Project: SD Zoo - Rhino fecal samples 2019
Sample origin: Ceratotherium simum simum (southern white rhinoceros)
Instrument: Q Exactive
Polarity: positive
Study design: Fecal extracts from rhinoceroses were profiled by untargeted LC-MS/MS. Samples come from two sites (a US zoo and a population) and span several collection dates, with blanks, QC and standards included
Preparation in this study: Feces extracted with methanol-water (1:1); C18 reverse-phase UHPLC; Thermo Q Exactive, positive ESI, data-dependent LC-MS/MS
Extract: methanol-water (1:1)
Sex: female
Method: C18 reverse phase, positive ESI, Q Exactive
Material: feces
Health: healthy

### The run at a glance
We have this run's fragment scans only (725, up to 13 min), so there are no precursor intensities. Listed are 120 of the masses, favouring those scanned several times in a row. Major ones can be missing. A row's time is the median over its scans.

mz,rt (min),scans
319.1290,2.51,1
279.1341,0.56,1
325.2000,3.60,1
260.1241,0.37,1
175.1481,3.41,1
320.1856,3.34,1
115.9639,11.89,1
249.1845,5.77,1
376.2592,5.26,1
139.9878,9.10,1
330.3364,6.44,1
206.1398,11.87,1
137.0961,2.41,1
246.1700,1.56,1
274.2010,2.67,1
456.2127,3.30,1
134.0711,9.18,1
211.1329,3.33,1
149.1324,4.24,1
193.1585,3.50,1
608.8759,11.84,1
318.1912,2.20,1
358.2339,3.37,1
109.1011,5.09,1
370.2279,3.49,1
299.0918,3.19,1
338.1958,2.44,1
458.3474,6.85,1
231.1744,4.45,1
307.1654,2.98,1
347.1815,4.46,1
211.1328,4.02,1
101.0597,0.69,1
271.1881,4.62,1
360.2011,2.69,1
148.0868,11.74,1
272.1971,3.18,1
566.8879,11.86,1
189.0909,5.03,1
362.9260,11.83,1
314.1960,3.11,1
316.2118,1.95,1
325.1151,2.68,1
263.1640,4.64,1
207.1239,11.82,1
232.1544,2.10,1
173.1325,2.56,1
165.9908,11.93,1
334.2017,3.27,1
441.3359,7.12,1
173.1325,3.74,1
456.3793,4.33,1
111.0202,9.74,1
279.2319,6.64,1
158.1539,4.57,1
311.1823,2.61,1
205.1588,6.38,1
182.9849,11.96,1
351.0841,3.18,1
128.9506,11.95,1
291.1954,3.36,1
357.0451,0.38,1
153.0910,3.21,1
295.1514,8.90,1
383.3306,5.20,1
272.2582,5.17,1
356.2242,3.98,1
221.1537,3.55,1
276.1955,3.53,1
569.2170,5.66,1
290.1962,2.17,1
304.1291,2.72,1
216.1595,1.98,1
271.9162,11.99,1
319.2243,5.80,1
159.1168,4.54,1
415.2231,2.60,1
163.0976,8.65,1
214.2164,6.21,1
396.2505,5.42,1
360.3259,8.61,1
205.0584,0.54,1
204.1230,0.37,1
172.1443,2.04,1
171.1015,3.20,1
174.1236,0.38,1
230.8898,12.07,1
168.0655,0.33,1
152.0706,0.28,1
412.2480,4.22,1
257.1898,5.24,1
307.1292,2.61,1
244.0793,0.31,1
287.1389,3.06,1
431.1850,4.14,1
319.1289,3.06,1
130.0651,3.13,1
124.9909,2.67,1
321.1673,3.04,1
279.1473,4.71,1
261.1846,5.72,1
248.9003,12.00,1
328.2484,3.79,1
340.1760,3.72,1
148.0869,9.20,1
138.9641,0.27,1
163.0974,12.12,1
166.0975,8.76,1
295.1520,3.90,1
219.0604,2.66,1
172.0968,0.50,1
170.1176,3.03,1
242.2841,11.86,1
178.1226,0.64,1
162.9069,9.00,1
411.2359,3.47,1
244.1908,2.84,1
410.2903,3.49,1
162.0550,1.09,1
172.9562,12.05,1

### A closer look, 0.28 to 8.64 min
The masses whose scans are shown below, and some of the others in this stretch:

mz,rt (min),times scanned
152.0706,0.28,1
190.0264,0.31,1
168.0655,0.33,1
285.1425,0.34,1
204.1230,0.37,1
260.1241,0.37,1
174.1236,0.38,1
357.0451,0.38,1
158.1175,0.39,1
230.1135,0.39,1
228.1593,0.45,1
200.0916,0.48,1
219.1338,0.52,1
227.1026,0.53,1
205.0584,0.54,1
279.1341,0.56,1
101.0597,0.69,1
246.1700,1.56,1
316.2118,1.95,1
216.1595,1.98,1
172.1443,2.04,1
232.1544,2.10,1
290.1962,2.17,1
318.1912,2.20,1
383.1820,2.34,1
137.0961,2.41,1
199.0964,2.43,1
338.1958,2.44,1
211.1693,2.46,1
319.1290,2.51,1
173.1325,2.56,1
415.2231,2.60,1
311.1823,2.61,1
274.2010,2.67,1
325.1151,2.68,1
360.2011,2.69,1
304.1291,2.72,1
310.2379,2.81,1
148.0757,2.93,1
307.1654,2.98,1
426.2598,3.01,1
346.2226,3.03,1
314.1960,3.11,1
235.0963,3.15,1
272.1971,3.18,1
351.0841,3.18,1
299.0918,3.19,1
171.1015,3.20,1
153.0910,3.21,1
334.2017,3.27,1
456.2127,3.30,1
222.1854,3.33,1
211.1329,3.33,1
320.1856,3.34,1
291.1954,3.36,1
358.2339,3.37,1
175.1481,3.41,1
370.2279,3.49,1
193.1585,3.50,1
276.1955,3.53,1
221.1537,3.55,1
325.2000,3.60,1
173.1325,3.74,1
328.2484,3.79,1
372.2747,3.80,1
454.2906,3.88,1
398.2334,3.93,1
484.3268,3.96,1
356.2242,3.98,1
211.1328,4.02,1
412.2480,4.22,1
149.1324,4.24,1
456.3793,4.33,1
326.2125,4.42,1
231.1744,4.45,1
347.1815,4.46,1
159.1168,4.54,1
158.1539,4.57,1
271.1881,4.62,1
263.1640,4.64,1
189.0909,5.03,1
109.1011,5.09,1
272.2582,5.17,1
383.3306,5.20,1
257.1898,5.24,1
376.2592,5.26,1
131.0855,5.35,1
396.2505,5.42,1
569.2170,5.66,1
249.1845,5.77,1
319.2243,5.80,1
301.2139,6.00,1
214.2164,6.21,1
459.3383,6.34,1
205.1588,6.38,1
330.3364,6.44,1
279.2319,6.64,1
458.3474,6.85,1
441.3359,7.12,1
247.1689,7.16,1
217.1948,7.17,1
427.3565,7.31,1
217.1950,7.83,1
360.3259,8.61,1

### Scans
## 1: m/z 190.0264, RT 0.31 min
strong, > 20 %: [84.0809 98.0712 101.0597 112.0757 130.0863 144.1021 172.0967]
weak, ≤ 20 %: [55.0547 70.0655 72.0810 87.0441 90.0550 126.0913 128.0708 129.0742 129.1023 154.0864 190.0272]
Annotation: Ion formula probably C8H9KNO2+. This ion alone may not settle the call. Much of the strong signal is not assigned to this ion.

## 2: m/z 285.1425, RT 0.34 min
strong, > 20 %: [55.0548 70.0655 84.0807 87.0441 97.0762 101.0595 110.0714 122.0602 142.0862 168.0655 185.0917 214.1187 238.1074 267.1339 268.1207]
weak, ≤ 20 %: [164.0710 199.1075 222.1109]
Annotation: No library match. No formula scored well. Fragments with one fitting formula: 168.0655 C8H10NO3+, 142.0862 C7H12NO2+, 110.0714 C5H8N3+, 101.0595 C5H9O2+, 97.0762 C5H9N2+, 87.0441 C4H7O2+, 84.0807 C5H10N+, 70.0655 C4H8N+, 55.0548 C4H7+. Possible markers: 110.0714 (histidine immonium), 84.0807 (lysine or pipecolate immonium), 70.0655 (proline immonium).

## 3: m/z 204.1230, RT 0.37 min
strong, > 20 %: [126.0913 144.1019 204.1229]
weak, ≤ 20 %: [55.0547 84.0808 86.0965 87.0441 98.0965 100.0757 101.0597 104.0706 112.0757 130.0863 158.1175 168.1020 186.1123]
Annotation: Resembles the [M+H]+ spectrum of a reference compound (CCC(NCCCC(=O)O)C(=O)O, m/z 190.1074); the precursor differs by +CH2. 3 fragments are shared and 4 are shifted. Ion C9H18NO4+, neutral C9H17NO4. Treat the relationship as a lead only.
Peak assignments:
87.0441 C4H7O2+
101.0597 C5H9O2+
104.0706 C4H10NO2+
126.0913 C7H12NO+
144.1019 C7H14NO2+
158.1175 C8H16NO2+
168.1020 C9H14NO2+
186.1123 C9H16NO3+
204.1229 C9H18NO4+ (precursor)

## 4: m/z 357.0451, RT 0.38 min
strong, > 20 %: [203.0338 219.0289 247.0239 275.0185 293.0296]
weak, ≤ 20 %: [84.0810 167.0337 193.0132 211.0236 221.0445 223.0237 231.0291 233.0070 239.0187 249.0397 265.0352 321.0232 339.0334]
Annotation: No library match. No formula scored well. Losses from the precursor: 2 H2O to 321.0232, CH2O2 + H2O to 293.0296. Fragments with one fitting formula: 84.0810 C5H10N+.

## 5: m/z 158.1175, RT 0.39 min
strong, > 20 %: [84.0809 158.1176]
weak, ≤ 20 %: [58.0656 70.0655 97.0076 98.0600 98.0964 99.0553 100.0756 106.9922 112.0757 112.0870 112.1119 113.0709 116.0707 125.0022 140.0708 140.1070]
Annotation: Composition C8H16NO2+; not identified further.
Peak assignments:
58.0656 C3H8N+
70.0655 C4H8N+
84.0809 C5H10N+
98.0600 C5H8NO+
98.0964 C6H12N+
100.0756 C5H10NO+
112.0757 C6H10NO+
112.1119 C7H14N+
116.0707 C5H10NO2+
140.1070 C8H14NO+
158.1176 C8H16NO2+ (precursor)

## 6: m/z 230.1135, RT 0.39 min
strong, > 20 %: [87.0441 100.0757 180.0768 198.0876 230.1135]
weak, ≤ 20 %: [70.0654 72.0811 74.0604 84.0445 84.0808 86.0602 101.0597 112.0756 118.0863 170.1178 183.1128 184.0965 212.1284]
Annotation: Composition C9H16N3O4+; not identified further.
Peak assignments:
70.0654 C4H8N+
72.0811 C4H10N+
74.0604 C3H8NO+
84.0445 C4H6NO+
84.0808 C5H10N+
86.0602 C4H8NO+
87.0441 C4H7O2+
100.0757 C5H10NO+
101.0597 C5H9O2+
112.0756 C6H10NO+
118.0863 C5H12NO2+
180.0768 C8H10N3O2+
198.0876 C8H12N3O3+
230.1135 C9H16N3O4+ (precursor)

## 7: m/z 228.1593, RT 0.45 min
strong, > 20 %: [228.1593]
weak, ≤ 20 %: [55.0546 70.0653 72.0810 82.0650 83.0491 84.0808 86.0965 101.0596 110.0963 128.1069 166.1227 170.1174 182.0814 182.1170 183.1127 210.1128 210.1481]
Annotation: Composition C12H22NO3+; not identified further.
Peak assignments:
55.0546 C4H7+
70.0653 C4H8N+
72.0810 C4H10N+
82.0650 C5H8N+
83.0491 C5H7O+
84.0808 C5H10N+
86.0965 C5H12N+
101.0596 C5H9O2+
110.0963 C7H12N+
128.1069 C7H14NO+
166.1227 C10H16NO+
170.1174 C9H16NO2+
182.1170 C10H16NO2+
210.1481 C12H20NO2+
228.1593 C12H22NO3+ (precursor)

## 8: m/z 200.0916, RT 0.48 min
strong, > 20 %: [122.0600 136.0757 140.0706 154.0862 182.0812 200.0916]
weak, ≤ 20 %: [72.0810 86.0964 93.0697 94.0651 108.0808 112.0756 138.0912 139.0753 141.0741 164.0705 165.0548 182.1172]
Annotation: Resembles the [M+H]+ spectrum of Hydroxyphenyllactic acid (O=C(O)C(O)Cc1ccc(O)cc1, m/z 183.0652); the precursor differs by +H3N. 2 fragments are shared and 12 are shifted. Ion formula C9H14NO4+. The scaffold is a hypothesis.
Peak assignments:
93.0697 C7H9+
108.0808 C7H10N+
112.0756 C6H10NO+
122.0600 C7H8NO+
136.0757 C8H10NO+
140.0706 C7H10NO2+
154.0862 C8H12NO2+
164.0705 C9H10NO2+
165.0548 C9H9O3+
182.0812 C9H12NO3+
200.0916 C9H14NO4+ (precursor)

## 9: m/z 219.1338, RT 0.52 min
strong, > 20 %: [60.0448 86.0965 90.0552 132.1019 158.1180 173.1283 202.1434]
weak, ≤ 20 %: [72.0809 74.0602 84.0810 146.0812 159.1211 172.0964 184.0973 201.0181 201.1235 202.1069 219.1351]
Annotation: Tentative: Serylleucine (C9H18N2O4, [M+H]+), CC(C)CC(NC(=O)C(N)CO)C(=O)O, or a close isomer. Could also be Ser-Ile (CCC(C)C(NC(=O)C(N)CO)C(=O)O).
Peak assignments:
60.0448 C2H6NO+
72.0809 C4H10N+
86.0965 C5H12N+
90.0552 C3H8NO2+
132.1019 C6H14NO2+
172.0964 C8H14NO3+
173.1283 C8H17N2O2+
184.0973 C9H14NO3+
201.1235 C9H17N2O3+
202.1069 C9H16NO4+
219.1351 C9H19N2O4+ (precursor)

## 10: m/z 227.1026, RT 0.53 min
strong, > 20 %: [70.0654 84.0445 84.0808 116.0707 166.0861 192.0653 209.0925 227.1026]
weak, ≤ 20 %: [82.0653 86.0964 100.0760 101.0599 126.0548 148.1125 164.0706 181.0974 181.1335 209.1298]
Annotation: Formula C10H14N2O4, ion [M+H]+. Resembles PyroGlu-Pro (O=C1CCC(C(=O)N2CCCC2C(=O)O)N1) but not peak for peak; possibly an isomer.
Peak assignments:
70.0654 C4H8N+
84.0445 C4H6NO+
84.0808 C5H10N+
86.0964 C5H12N+
116.0707 C5H10NO2+
181.0974 C9H13N2O2+
209.0925 C10H13N2O3+
227.1026 C10H15N2O4+ (precursor)

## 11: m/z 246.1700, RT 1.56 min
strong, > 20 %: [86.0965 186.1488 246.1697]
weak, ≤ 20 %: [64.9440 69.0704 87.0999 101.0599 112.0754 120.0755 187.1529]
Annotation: Composition C12H24NO4+; not identified further.
Peak assignments:
69.0704 C5H9+
86.0965 C5H12N+
101.0599 C5H9O2+
112.0754 C6H10NO+
186.1488 C10H20NO2+
246.1697 C12H24NO4+ (precursor)

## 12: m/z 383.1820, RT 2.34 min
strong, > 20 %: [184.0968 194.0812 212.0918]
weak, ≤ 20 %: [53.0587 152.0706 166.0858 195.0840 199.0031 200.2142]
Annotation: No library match. Tentative formulas, best first: C18H27N2O7+, score 0.09. Fragments with one fitting formula: 152.0706 C8H10NO2+.

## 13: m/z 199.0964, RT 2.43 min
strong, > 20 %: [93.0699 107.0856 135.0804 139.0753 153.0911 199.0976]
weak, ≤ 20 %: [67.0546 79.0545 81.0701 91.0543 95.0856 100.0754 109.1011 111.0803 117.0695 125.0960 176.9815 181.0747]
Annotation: C10H15O4+; most likely C10H14O4 as [M+H]+. No structure assigned.
Peak assignments:
67.0546 C5H7+
79.0545 C6H7+
81.0701 C6H9+
91.0543 C7H7+
93.0699 C7H9+
95.0856 C7H11+
107.0856 C8H11+
109.1011 C8H13+
111.0803 C7H11O+
117.0695 C9H9+
125.0960 C8H13O+
135.0804 C9H11O+
139.0753 C8H11O2+
153.0911 C9H13O2+
199.0976 C10H15O4+ (precursor)

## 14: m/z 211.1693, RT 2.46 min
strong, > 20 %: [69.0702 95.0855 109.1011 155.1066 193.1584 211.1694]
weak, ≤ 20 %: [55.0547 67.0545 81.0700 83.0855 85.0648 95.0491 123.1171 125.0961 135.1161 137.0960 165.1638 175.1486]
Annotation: C13H23O2+; most likely C13H22O2 as [M+H]+. No structure assigned.
Peak assignments:
55.0547 C4H7+
67.0545 C5H7+
69.0702 C5H9+
81.0700 C6H9+
83.0855 C6H11+
85.0648 C5H9O+
95.0491 C6H7O+
95.0855 C7H11+
109.1011 C8H13+
123.1171 C9H15+
125.0961 C8H13O+
135.1161 C10H15+
137.0960 C9H13O+
155.1066 C9H15O2+
165.1638 C12H21+
175.1486 C13H19+
193.1584 C13H21O+
211.1694 C13H23O2+ (precursor)

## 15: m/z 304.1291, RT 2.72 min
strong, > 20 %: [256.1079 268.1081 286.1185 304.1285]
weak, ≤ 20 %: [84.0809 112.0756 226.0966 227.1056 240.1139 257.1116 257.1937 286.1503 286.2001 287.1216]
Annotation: Ion formula probably C15H18N3O4+.
Peak assignments:
84.0809 C5H10N+
227.1056 C13H13N3O+•
240.1139 C14H14N3O+
256.1079 C14H14N3O2+
268.1081 C15H14N3O2+
286.1185 C15H16N3O3+
304.1285 C15H18N3O4+ (precursor)

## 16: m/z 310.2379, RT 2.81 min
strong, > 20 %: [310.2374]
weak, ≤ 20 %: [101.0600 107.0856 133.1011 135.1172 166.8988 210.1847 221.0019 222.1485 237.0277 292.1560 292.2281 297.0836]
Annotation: Composition C18H32NO3+; not identified further.
Peak assignments:
101.0600 C5H9O2+
107.0856 C8H11+
133.1011 C10H13+
135.1172 C10H15+
210.1847 C13H24NO+
222.1485 C13H20NO2+
292.2281 C18H30NO2+
310.2374 C18H32NO3+ (precursor)

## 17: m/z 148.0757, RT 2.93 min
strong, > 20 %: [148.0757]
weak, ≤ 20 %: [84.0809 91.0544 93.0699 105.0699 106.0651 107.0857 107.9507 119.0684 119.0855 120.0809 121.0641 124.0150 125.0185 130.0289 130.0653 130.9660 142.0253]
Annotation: Composition C9H10NO+; not identified further.
Ranked candidates for C9H9NO [M+H]+:
13% O=C1CCc2ccccc2N1
4% 2,3-dihydro-1H-quinolin-4-one, O=C1CCNc2ccccc21
4% Indole-3-carbinol, OCc1c[nH]c2ccccc12
79% not listed
Peak assignments:
91.0544 C7H7+
93.0699 C7H9+
105.0699 C8H9+
106.0651 C7H8N+
120.0809 C8H10N+
121.0641 C8H9O+
130.0653 C9H8N+
148.0757 C9H10NO+ (precursor)

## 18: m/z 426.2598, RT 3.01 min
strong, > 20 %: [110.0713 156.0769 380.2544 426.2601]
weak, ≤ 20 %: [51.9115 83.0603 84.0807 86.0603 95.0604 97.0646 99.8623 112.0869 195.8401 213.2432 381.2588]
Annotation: C21H36N3O6+; most likely C21H35N3O6 as [M+H]+. No structure assigned.
Peak assignments:
83.0603 C4H7N2+
84.0807 C5H10N+
86.0603 C4H8NO+
95.0604 C5H7N2+
97.0646 C6H9O+
110.0713 C5H8N3+
112.0869 C5H10N3+
156.0769 C6H10N3O2+
380.2544 C20H34N3O4+
426.2601 C21H36N3O6+ (precursor)

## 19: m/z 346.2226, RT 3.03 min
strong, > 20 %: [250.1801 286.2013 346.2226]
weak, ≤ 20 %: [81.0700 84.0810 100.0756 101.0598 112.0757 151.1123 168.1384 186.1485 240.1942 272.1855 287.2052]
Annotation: C17H32NO6+; most likely C17H31NO6 as [M+H]+. No structure assigned.
Peak assignments:
100.0756 C5H10NO+
101.0598 C5H9O2+
112.0757 C6H10NO+
151.1123 C10H15O+
168.1384 C10H18NO+
186.1485 C10H20NO2+
250.1801 C15H24NO2+
272.1855 C14H26NO4+
286.2013 C15H28NO4+
346.2226 C17H32NO6+ (precursor)

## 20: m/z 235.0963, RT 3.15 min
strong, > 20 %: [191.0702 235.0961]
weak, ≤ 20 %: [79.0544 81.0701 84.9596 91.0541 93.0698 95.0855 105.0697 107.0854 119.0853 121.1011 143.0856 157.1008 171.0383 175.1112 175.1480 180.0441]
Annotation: C13H15O4+; most likely C13H14O4 as [M+H]+. No structure assigned.
Peak assignments:
79.0544 C6H7+
81.0701 C6H9+
91.0541 C7H7+
93.0698 C7H9+
95.0855 C7H11+
105.0697 C8H9+
107.0854 C8H11+
119.0853 C9H11+
121.1011 C9H13+
143.0856 C11H11+
157.1008 C12H13+
191.0702 C11H11O3+
235.0961 C13H15O4+ (precursor)

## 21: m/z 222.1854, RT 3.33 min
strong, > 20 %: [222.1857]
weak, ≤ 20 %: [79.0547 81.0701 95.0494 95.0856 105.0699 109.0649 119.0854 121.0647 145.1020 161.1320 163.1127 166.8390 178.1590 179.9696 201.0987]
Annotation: Ion formula probably C14H24NO+.
Peak assignments:
79.0547 C6H7+
81.0701 C6H9+
95.0494 C6H7O+
95.0856 C7H11+
105.0699 C8H9+
109.0649 C7H9O+
119.0854 C9H11+
121.0647 C8H9O+
145.1020 C11H13+
161.1320 C12H17+
163.1127 C11H15O+
178.1590 C12H20N+
222.1857 C14H24NO+ (precursor)

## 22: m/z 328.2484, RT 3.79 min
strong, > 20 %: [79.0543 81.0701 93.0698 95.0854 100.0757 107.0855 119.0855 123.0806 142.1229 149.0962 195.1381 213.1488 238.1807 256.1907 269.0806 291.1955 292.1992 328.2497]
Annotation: Ion formula probably C18H34NO4+.
Peak assignments:
79.0543 C6H7+
81.0701 C6H9+
93.0698 C7H9+
95.0854 C7H11+
100.0757 C5H10NO+
107.0855 C8H11+
119.0855 C9H11+
123.0806 C8H11O+
142.1229 C8H16NO+
149.0962 C10H13O+
195.1381 C12H19O2+
213.1488 C12H21O3+
238.1807 C14H24NO2+
256.1907 C14H26NO3+
328.2497 C18H34NO4+ (precursor)

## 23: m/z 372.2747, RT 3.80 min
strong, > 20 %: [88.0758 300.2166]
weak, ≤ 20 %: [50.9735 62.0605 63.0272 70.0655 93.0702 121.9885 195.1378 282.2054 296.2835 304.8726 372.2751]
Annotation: Ion formula probably C20H38NO5+.
Peak assignments:
62.0605 C2H8NO+
70.0655 C4H8N+
88.0758 C4H10NO+
93.0702 C7H9+
195.1378 C12H19O2+
300.2166 C16H30NO4+
372.2751 C20H38NO5+ (precursor)

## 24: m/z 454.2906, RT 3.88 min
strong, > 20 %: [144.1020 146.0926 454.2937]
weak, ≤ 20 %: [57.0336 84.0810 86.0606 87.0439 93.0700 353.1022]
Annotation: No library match. Tentative formulas, best first: C23H40N3O6+, score 0.71. Top candidate: [M+H]+ of C23H39N3O6. Under C23H40N3O6+: peaks explained: 146.0926 C5H12N3O2+, 144.1020 C7H14NO2+, 93.0700 C7H9+, 86.0606 C4H8NO+, 84.0810 C5H10N+.

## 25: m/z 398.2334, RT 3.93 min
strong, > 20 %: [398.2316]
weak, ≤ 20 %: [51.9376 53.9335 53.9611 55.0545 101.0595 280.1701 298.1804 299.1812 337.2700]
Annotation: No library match. Tentative formulas, best first: C24H32NO4+, score 0.29; C19H37NNaO4S+, score 0.12. Fragments with one fitting formula: 101.0595 C5H9O2+, 55.0545 C4H7+.

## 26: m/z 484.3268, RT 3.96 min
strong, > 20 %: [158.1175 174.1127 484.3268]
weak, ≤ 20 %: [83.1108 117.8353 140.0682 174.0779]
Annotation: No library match. No formula scored well. Fragments with one fitting formula: 174.1127 C8H16NO3+, 174.0779 C8H8N5+, 158.1175 C8H16NO2+.

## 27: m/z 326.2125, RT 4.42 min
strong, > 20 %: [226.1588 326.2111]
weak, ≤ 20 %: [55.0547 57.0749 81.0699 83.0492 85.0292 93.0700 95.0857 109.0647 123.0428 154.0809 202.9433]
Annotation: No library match. No formula scored well. Fragments with one fitting formula: 109.0647 C7H9O+, 95.0857 C7H11+, 93.0700 C7H9+, 83.0492 C5H7O+, 81.0699 C6H9+, 55.0547 C4H7+.

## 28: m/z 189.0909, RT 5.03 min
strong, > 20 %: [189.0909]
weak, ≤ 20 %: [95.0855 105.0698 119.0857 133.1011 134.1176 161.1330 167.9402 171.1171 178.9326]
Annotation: C12H13O2+; most likely C12H12O2 as [M+H]+. No structure assigned.
Ranked candidates for C12H12O2 [M+H]+:
39% 3-methyltricyclo[6.3.0.03,6]undeca-1,8-diene-4,10-dione, CC12C=C3CC(=O)C=C3CC1CC2=O
10% CC12CC3C4C(=O)C5C(C(=O)C41)C2C35
4% 2,7-dimethylcyclodeca-2,5,7,9-tetraene-1,4-dione, CC1=CC=CC(=O)C(C)=CC(=O)C=C1
47% not listed
Peak assignments:
105.0698 C8H9+
119.0857 C9H11+
133.1011 C10H13+
189.0909 C12H13O2+ (precursor)

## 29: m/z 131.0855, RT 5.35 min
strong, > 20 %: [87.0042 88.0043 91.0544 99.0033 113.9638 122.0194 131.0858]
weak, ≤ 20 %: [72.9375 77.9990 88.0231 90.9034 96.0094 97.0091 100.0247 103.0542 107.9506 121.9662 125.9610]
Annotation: Ion formula probably C10H11+. Much of the strong signal is not assigned to this ion.

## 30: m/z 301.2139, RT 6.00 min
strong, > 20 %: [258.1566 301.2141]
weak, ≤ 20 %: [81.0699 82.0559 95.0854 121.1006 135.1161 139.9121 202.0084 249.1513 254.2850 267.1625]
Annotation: Composition C18H30NaO2+; not identified further. This ion alone may not settle the call.

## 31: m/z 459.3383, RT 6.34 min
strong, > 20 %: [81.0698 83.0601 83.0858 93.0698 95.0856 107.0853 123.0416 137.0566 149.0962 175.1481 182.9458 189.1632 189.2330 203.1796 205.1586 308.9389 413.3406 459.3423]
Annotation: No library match. No formula scored well. Fragments with one fitting formula: 149.0962 C10H13O+, 107.0853 C8H11+, 95.0856 C7H11+, 93.0698 C7H9+, 83.0858 C6H11+, 83.0601 C4H7N2+, 81.0698 C6H9+.

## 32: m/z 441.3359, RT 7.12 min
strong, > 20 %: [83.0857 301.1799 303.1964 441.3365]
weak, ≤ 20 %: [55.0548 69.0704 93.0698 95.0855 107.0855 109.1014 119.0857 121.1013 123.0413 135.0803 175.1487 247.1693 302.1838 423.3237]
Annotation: Composition C29H45O3+; not identified further.
Peak assignments:
55.0548 C4H7+
69.0704 C5H9+
83.0857 C6H11+
93.0698 C7H9+
95.0855 C7H11+
107.0855 C8H11+
109.1014 C8H13+
119.0857 C9H11+
121.1013 C9H13+
135.0803 C9H11O+
175.1487 C13H19+
247.1693 C16H23O2+
301.1799 C19H25O3+
303.1964 C19H27O3+
441.3365 C29H45O3+ (precursor)

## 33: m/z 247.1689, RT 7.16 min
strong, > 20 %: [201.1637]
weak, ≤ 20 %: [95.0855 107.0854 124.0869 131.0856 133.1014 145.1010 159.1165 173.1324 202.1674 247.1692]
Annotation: Composition C16H23O2+; not identified further.
Peak assignments:
131.0856 C10H11+
133.1014 C10H13+
145.1010 C11H13+
201.1637 C15H21+
247.1692 C16H23O2+ (precursor)

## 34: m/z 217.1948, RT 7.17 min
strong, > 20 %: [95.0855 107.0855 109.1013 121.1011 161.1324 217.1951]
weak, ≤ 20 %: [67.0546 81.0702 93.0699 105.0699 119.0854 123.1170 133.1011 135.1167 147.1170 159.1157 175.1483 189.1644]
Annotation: Composition C16H25+; not identified further.
Peak assignments:
67.0546 C5H7+
81.0702 C6H9+
93.0699 C7H9+
95.0855 C7H11+
105.0699 C8H9+
107.0855 C8H11+
109.1013 C8H13+
119.0854 C9H11+
121.1011 C9H13+
123.1170 C9H15+
133.1011 C10H13+
135.1167 C10H15+
147.1170 C11H15+
161.1324 C12H17+
175.1483 C13H19+
189.1644 C14H21+
217.1951 C16H25+ (precursor)

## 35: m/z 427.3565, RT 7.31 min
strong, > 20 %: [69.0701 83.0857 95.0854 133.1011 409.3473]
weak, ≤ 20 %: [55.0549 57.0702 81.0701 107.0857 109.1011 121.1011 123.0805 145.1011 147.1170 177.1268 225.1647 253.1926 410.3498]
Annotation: Composition C29H47O2+; not identified further.
Peak assignments:
55.0549 C4H7+
57.0702 C4H9+
69.0701 C5H9+
81.0701 C6H9+
83.0857 C6H11+
95.0854 C7H11+
107.0857 C8H11+
109.1011 C8H13+
121.1011 C9H13+
123.0805 C8H11O+
133.1011 C10H13+
145.1011 C11H13+
147.1170 C11H15+
177.1268 C12H17O+
225.1647 C17H21+
409.3473 C29H45O+

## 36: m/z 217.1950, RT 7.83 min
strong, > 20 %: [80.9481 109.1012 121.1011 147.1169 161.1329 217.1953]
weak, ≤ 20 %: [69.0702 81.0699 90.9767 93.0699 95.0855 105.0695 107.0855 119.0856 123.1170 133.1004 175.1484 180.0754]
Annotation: Composition C16H25+; not identified further.
Peak assignments:
69.0702 C5H9+
81.0699 C6H9+
93.0699 C7H9+
95.0855 C7H11+
105.0695 C8H9+
107.0855 C8H11+
109.1012 C8H13+
119.0856 C9H11+
121.1011 C9H13+
123.1170 C9H15+
133.1004 C10H13+
147.1169 C11H15+
161.1329 C12H17+
175.1484 C13H19+
217.1953 C16H25+ (precursor)

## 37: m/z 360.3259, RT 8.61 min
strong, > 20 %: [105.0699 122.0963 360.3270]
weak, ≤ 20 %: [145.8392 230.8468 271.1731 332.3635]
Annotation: [M+H]+ of C24H41NO; a weak lead is C16 0 N-Acyl 2-phenylethylamine, CCCCCCCCCCCCCCCC(=O)NCCc1ccccc1 or something close to it.
Peak assignments:
105.0699 C8H9+
122.0963 C8H12N+
360.3270 C24H42NO+ (precursor)

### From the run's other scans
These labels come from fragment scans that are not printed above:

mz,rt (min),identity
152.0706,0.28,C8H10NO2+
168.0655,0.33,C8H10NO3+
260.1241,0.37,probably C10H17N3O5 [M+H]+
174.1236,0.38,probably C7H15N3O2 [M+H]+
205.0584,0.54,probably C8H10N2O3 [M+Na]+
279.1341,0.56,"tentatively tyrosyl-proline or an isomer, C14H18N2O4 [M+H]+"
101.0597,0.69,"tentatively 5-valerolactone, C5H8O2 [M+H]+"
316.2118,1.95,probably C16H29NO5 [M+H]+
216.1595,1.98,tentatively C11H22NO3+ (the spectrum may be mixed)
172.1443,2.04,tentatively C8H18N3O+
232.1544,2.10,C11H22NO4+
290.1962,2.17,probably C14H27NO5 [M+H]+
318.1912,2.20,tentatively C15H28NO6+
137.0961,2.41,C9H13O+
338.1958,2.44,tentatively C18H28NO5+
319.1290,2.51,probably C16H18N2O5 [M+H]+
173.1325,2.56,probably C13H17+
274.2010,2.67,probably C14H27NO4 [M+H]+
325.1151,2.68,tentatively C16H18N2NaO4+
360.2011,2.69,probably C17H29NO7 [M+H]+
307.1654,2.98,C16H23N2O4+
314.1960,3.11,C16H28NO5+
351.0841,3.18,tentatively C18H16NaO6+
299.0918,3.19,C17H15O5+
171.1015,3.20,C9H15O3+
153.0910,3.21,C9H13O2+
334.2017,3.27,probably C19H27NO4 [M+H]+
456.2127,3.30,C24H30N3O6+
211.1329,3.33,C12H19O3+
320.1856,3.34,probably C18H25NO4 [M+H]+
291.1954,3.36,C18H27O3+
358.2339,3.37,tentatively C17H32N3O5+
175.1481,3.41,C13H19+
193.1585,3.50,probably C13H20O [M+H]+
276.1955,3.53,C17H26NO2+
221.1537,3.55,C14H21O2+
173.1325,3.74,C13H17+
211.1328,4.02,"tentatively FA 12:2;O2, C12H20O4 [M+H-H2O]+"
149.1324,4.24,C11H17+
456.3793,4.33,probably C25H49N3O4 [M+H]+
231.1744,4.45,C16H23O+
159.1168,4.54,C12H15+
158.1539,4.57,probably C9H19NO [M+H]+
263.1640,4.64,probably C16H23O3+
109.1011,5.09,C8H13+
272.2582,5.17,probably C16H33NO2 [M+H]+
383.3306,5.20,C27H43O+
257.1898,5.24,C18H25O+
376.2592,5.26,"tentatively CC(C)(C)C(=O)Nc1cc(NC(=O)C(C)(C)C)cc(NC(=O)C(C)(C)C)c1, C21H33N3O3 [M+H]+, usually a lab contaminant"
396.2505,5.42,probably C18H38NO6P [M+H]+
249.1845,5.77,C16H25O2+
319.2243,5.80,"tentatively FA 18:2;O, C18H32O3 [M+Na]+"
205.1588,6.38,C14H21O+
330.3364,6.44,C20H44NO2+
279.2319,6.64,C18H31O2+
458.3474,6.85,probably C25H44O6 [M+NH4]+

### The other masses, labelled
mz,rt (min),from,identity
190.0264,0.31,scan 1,tentatively C8H9KNO2+ (the spectrum may be mixed)
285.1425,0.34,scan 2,unknown
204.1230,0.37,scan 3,probably C9H17NO4 [M+H]+
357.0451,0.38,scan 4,unknown
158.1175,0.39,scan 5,C8H16NO2+
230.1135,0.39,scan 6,C9H16N3O4+
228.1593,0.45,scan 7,C12H22NO3+
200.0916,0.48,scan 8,C9H14NO4+
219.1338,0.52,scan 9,"tentatively Serylleucine or an isomer, C9H18N2O4 [M+H]+"
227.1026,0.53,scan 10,"tentatively PyroGlu-Pro or an isomer, C10H14N2O4 [M+H]+"
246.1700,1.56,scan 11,C12H24NO4+
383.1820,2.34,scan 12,unknown
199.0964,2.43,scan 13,probably C10H14O4 [M+H]+
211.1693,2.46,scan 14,probably C13H22O2 [M+H]+
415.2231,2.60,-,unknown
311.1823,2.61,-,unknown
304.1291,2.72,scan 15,tentatively C15H18N3O4+
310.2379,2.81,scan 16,C18H32NO3+
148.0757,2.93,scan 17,C9H10NO+
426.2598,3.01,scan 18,probably C21H35N3O6 [M+H]+
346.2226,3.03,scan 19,probably C17H31NO6 [M+H]+
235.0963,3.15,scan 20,probably C13H14O4 [M+H]+
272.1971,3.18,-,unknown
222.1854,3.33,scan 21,tentatively C14H24NO+
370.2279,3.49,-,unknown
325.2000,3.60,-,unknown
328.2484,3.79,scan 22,tentatively C18H34NO4+
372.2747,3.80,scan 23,tentatively C20H38NO5+
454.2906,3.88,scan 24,unknown
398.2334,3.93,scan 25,unknown
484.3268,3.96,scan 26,unknown
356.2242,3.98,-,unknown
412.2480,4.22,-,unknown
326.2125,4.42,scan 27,unknown
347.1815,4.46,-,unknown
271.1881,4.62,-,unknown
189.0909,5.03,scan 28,probably C12H12O2 [M+H]+
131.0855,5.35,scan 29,tentatively C10H11+ (the spectrum may be mixed)
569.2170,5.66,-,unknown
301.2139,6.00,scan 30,probably C18H30NaO2+
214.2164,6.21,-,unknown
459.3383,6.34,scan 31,unknown
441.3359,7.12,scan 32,C29H45O3+
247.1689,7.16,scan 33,C16H23O2+
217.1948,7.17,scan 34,C16H25+
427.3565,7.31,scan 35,C29H47O2+
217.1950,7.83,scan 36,C16H25+
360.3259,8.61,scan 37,"tentatively C16 0 N-Acyl 2-phenylethylamine or an isomer, C24H41NO [M+H]+"